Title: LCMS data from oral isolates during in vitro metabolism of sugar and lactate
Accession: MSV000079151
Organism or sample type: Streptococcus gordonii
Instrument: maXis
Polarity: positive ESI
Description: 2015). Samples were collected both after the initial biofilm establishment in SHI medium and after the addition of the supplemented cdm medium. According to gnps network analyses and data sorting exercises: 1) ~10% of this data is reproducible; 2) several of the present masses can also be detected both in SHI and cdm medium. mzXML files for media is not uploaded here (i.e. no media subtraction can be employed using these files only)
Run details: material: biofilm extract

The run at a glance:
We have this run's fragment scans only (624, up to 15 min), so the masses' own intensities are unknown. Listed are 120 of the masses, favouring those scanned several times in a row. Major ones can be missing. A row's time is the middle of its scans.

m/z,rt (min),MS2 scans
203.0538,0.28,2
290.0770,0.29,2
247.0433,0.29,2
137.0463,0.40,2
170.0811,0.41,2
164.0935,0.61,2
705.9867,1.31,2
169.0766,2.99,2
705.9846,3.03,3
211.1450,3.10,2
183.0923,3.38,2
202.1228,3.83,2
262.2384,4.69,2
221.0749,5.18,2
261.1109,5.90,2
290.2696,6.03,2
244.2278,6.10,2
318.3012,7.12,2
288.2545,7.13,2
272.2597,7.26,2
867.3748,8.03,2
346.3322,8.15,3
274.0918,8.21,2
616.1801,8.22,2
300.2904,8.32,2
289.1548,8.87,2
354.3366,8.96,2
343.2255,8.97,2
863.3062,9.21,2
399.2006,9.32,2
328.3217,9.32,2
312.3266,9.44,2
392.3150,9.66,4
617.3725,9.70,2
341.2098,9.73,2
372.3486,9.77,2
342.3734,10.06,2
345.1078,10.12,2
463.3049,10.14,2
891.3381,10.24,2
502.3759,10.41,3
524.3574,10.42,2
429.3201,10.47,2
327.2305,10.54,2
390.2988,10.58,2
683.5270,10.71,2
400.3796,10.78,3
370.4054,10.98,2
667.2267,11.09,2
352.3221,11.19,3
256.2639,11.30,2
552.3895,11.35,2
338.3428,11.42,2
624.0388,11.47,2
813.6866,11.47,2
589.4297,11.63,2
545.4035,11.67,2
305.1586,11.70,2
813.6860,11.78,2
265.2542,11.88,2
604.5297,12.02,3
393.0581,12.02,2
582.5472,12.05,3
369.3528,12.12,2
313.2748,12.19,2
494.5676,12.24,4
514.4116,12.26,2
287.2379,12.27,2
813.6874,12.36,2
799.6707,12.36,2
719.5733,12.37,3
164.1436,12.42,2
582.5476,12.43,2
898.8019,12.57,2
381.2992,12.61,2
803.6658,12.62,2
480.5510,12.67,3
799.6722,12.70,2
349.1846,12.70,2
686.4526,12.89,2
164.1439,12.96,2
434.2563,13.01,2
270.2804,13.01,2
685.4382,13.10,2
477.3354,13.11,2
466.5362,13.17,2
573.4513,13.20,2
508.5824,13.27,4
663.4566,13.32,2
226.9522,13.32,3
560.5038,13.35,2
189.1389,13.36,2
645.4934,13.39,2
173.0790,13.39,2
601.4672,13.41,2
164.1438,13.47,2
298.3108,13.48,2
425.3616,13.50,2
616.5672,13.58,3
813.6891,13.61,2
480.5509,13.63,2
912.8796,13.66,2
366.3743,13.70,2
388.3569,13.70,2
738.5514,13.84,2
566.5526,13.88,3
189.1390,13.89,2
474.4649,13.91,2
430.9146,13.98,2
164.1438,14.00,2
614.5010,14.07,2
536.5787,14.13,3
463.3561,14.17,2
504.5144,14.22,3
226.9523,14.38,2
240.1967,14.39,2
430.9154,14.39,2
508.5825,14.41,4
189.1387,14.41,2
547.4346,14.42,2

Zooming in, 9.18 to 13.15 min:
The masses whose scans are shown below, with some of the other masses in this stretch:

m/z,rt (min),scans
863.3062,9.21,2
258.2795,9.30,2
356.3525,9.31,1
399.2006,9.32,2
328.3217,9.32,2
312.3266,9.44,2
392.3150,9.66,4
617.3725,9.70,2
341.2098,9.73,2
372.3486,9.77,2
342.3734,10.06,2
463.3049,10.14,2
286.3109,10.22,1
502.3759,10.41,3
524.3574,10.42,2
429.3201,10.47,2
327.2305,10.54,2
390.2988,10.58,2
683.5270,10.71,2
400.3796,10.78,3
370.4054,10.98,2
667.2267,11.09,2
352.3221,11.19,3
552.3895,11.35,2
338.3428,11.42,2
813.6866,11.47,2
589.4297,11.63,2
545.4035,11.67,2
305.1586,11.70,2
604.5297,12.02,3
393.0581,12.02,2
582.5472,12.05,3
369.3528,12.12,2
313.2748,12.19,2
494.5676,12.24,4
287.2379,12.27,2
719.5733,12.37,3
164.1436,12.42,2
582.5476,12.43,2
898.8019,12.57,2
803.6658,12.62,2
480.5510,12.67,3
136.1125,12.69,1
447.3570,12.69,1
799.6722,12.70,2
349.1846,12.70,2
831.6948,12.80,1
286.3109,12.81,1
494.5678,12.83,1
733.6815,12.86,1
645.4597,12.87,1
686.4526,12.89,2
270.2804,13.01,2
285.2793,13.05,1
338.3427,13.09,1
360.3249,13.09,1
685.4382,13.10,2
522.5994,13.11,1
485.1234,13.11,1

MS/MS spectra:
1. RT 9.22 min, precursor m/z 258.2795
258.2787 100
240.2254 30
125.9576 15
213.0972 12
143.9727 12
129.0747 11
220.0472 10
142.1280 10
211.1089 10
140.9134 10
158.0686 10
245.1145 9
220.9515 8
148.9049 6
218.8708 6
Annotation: Best ion formula, uncertain: C16H36NO+. A better scan would help confirm this.

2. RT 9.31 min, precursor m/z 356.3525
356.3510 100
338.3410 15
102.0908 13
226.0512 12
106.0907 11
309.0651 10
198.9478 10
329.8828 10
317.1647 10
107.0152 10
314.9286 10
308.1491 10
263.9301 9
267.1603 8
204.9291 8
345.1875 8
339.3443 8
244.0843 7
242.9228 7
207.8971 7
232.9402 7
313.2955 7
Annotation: Best ion formula, uncertain: C22H46NO2+.

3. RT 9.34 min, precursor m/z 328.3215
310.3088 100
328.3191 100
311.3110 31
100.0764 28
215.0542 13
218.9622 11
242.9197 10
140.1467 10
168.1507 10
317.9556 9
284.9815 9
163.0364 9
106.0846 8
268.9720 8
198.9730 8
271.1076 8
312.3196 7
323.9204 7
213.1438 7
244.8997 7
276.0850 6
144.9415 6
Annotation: Ion C20H42NO2+, likely [M+H]+ of C20H41NO2; structure open. Confidence 0.79.
Assigned peaks: 328.3191 = C20H42NO2+ precursor; 310.3088 = C20H40NO+ (loss of H2O); 106.0846 = C4H12NO2+; 100.0764 = C5H10NO+

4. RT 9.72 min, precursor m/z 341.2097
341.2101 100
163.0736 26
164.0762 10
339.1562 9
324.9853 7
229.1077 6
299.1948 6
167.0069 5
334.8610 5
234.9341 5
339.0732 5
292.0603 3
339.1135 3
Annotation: Best ion formula, uncertain: C22H29O3+. A better scan would help confirm this.

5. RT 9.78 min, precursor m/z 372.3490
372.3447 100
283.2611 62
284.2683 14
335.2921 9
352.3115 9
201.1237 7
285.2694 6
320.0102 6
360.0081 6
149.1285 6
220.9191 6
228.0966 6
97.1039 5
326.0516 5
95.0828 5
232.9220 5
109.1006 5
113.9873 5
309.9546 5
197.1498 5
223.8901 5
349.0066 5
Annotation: Best ion formula, uncertain: C22H46NO3+. Confidence 0.87.
Assigned peaks: 372.3447 = C22H46NO3+ precursor; 283.2611 = C18H35O2+ (loss of C4H11NO); 109.1006 = C8H13+

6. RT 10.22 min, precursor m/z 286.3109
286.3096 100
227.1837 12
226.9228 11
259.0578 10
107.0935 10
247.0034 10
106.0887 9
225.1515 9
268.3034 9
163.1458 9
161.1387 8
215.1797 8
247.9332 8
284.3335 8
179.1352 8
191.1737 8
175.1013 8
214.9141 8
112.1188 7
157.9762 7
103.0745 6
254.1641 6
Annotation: Best ion formula, uncertain: C18H40NO+. A better scan would help confirm this.

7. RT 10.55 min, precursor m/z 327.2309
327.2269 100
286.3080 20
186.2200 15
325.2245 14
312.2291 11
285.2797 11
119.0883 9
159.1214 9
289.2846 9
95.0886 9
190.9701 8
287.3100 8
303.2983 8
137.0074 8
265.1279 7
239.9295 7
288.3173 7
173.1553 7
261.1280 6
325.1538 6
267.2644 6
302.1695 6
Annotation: Composition C20H32NaO2+; not identified further. This ion alone may not settle the call.

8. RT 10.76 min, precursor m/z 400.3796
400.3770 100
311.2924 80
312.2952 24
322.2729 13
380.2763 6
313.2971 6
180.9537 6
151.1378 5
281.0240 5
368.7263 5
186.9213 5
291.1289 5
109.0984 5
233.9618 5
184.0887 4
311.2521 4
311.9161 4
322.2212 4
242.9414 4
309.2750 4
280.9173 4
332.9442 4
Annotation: Best ion formula, uncertain: C24H50NO3+. Confidence 0.54.
Assigned peaks: 400.3770 = C24H50NO3+ precursor; 311.2924 = C20H39O2+ (loss of C4H11NO)

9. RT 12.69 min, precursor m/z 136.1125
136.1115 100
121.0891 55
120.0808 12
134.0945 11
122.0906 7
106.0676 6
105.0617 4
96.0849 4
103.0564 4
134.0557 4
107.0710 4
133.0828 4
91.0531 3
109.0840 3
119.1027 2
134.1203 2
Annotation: Composition C9H14N+; not identified further. A better scan would help confirm this. Confidence 0.98.
Assigned peaks: 136.1115 = C9H14N+ precursor; 120.0808 = C8H10N+ (loss of CH4); 91.0531 = C7H7+ (loss of C2H7N)

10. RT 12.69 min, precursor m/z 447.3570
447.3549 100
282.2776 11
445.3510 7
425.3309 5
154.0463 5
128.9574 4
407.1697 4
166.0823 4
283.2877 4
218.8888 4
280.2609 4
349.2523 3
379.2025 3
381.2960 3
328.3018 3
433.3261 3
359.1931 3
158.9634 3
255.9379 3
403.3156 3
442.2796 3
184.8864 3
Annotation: Best ion formula, uncertain: C25H48N2NaO3+. This ion alone may not settle the call.

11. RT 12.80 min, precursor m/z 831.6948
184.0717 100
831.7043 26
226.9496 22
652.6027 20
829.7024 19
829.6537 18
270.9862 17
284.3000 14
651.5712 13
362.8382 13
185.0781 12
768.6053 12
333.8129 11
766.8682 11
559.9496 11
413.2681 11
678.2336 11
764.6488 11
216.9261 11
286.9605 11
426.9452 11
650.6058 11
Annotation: Best ion formula, uncertain: C47H96N2O7P+. A better scan would help confirm this.

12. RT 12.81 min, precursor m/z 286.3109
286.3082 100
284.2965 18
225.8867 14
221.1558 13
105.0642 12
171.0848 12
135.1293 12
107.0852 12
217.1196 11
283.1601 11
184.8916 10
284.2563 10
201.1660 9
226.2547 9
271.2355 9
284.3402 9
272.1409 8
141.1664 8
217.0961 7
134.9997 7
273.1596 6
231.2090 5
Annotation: Best ion formula, uncertain: C18H40NO+. A better scan would help confirm this.

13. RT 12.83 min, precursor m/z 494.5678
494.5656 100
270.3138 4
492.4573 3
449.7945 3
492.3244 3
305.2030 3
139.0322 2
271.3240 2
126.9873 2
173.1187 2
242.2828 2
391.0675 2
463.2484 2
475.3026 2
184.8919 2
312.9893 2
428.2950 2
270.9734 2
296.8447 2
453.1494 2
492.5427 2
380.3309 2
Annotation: Best ion formula, uncertain: C34H72N+.

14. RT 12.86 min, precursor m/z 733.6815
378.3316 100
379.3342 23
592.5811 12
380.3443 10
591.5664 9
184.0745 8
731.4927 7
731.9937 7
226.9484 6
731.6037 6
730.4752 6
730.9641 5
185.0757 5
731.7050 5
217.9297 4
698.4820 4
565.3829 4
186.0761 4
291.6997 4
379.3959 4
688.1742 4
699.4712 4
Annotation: Best ion formula, uncertain: C44H90N2NaO4+. A better scan would help confirm this. Confidence 0.83.
Assigned peaks: 592.5811 = C42H74N+

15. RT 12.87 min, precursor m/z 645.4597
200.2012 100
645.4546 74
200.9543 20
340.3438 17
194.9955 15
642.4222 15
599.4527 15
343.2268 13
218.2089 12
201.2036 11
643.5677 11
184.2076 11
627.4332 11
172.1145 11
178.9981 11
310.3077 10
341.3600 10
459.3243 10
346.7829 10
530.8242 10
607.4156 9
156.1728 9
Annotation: Precursor loses CH2O2 to 599.4527. Small ions: 156.1728 C10H22N+. No confident formula. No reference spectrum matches.

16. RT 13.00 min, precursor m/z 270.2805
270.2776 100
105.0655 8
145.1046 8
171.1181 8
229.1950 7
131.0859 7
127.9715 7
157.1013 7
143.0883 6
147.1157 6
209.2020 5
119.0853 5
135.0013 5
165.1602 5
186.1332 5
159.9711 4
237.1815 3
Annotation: Best ion formula, uncertain: C17H36NO+. A better scan would help confirm this.

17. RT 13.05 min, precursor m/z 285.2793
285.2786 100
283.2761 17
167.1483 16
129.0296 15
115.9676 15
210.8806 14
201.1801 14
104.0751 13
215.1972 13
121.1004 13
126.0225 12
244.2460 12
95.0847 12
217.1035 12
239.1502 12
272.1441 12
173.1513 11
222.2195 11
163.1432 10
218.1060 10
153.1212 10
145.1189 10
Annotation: Best ion formula, uncertain: C18H37O2+. A better scan would help confirm this. Some main peaks are unassigned, so the spectrum may be mixed.

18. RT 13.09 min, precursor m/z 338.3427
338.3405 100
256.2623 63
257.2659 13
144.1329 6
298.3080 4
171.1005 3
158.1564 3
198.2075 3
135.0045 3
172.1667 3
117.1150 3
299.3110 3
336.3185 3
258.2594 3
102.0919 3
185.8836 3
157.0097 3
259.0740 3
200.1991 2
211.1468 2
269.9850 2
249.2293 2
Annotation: Ion C22H44NO+, likely [M+H]+ of C22H43NO; structure open. A better scan would help confirm this. Confidence 0.75.
Assigned peaks: 338.3405 = C22H44NO+ precursor; 298.3080 = C19H40NO+ (loss of C3H4); 256.2623 = C16H34NO+ (loss of C6H10); 102.0919 = C5H12NO+

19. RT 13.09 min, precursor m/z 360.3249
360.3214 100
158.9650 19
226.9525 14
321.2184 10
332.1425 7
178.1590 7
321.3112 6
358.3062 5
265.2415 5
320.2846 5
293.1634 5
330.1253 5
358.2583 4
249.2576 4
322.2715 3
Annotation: Comes out with scan 18, and the two masses fit one molecule, C22H43NO, as [M+H]+ there and [M+Na]+ here. The ion is then C22H43NNaO+.

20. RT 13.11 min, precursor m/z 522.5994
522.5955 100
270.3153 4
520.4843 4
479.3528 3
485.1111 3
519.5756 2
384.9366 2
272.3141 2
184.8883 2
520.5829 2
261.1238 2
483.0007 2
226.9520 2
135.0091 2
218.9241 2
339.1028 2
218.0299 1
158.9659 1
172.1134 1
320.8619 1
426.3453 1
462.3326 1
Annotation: Best ion formula, uncertain: C36H76N+.

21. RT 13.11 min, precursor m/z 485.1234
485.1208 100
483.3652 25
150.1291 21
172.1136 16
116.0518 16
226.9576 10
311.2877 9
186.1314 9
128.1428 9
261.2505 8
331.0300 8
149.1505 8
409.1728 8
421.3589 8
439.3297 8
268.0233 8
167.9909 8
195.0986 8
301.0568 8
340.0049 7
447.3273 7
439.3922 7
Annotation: Small ions: 150.1291 C10H16N+, 128.1428 C8H18N+. No confident formula. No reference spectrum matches.

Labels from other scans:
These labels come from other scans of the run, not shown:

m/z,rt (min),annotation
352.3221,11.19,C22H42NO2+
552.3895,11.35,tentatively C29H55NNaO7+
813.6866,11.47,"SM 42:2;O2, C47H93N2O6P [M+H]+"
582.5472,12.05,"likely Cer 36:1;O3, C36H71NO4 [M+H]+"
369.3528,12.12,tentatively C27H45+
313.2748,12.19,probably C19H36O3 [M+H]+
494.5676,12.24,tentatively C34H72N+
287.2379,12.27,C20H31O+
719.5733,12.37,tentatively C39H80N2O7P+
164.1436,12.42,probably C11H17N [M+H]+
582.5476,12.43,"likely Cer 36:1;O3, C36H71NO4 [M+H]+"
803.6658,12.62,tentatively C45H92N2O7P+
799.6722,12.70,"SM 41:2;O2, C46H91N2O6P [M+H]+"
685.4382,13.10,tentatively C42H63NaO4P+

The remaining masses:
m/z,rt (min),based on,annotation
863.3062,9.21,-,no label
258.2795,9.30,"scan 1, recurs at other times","tentatively C16H36NO+ (perhaps background, or a peak's tail)"
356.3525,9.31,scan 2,tentatively C22H46NO2+
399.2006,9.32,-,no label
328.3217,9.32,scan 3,probably C20H41NO2 [M+H]+
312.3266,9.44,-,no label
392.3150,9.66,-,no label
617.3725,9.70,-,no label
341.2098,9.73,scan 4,tentatively C22H29O3+
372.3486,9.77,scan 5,tentatively C22H46NO3+
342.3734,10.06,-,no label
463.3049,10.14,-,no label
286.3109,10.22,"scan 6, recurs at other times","tentatively C18H40NO+ (perhaps background, or a peak's tail)"
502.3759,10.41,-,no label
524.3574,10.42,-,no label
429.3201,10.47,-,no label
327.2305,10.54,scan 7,probably C20H32NaO2+
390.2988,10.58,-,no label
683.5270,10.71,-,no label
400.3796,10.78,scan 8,tentatively C24H50NO3+
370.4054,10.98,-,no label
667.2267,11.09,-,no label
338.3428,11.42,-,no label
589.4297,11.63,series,"likely a PEG-type polymer or detergent, one of a series 44.026 Da apart in neutral mass"
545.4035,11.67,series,"likely a PEG-type polymer or detergent, one of a series 44.026 Da apart in neutral mass"
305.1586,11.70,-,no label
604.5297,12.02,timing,probably [M+Na]+ of the molecule that gives 582.5472 (likely Cer 36:1;O3)
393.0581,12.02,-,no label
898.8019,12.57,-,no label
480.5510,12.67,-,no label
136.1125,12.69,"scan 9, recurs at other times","probably C9H14N+ (perhaps background, or a peak's tail)"
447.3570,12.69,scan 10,tentatively C25H48N2NaO3+
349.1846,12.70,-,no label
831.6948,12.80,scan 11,tentatively C47H96N2O7P+
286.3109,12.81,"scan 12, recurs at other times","tentatively C18H40NO+ (perhaps background, or a peak's tail)"
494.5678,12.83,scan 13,tentatively C34H72N+
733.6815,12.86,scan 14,tentatively C44H90N2NaO4+
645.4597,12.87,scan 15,no label
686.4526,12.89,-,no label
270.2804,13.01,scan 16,tentatively C17H36NO+
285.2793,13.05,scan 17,tentatively C18H37O2+ (the spectrum may be mixed)
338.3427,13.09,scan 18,probably C22H43NO [M+H]+
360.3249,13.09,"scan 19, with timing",probably [M+Na]+ of the molecule that gives 338.3427 (C22H43NO)
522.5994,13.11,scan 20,tentatively C36H76N+
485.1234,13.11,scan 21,no label

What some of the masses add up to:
- At 12.05 min, 2 masses probably come from one molecule, likely Cer 36:1;O3 (C36H71NO4): 582.5472 [M+H]+ and 604.5297 [M+Na]+.
- At 13.09 min, 2 masses probably come from one molecule, C22H43NO: 338.3427 [M+H]+ and 360.3249 [M+Na]+.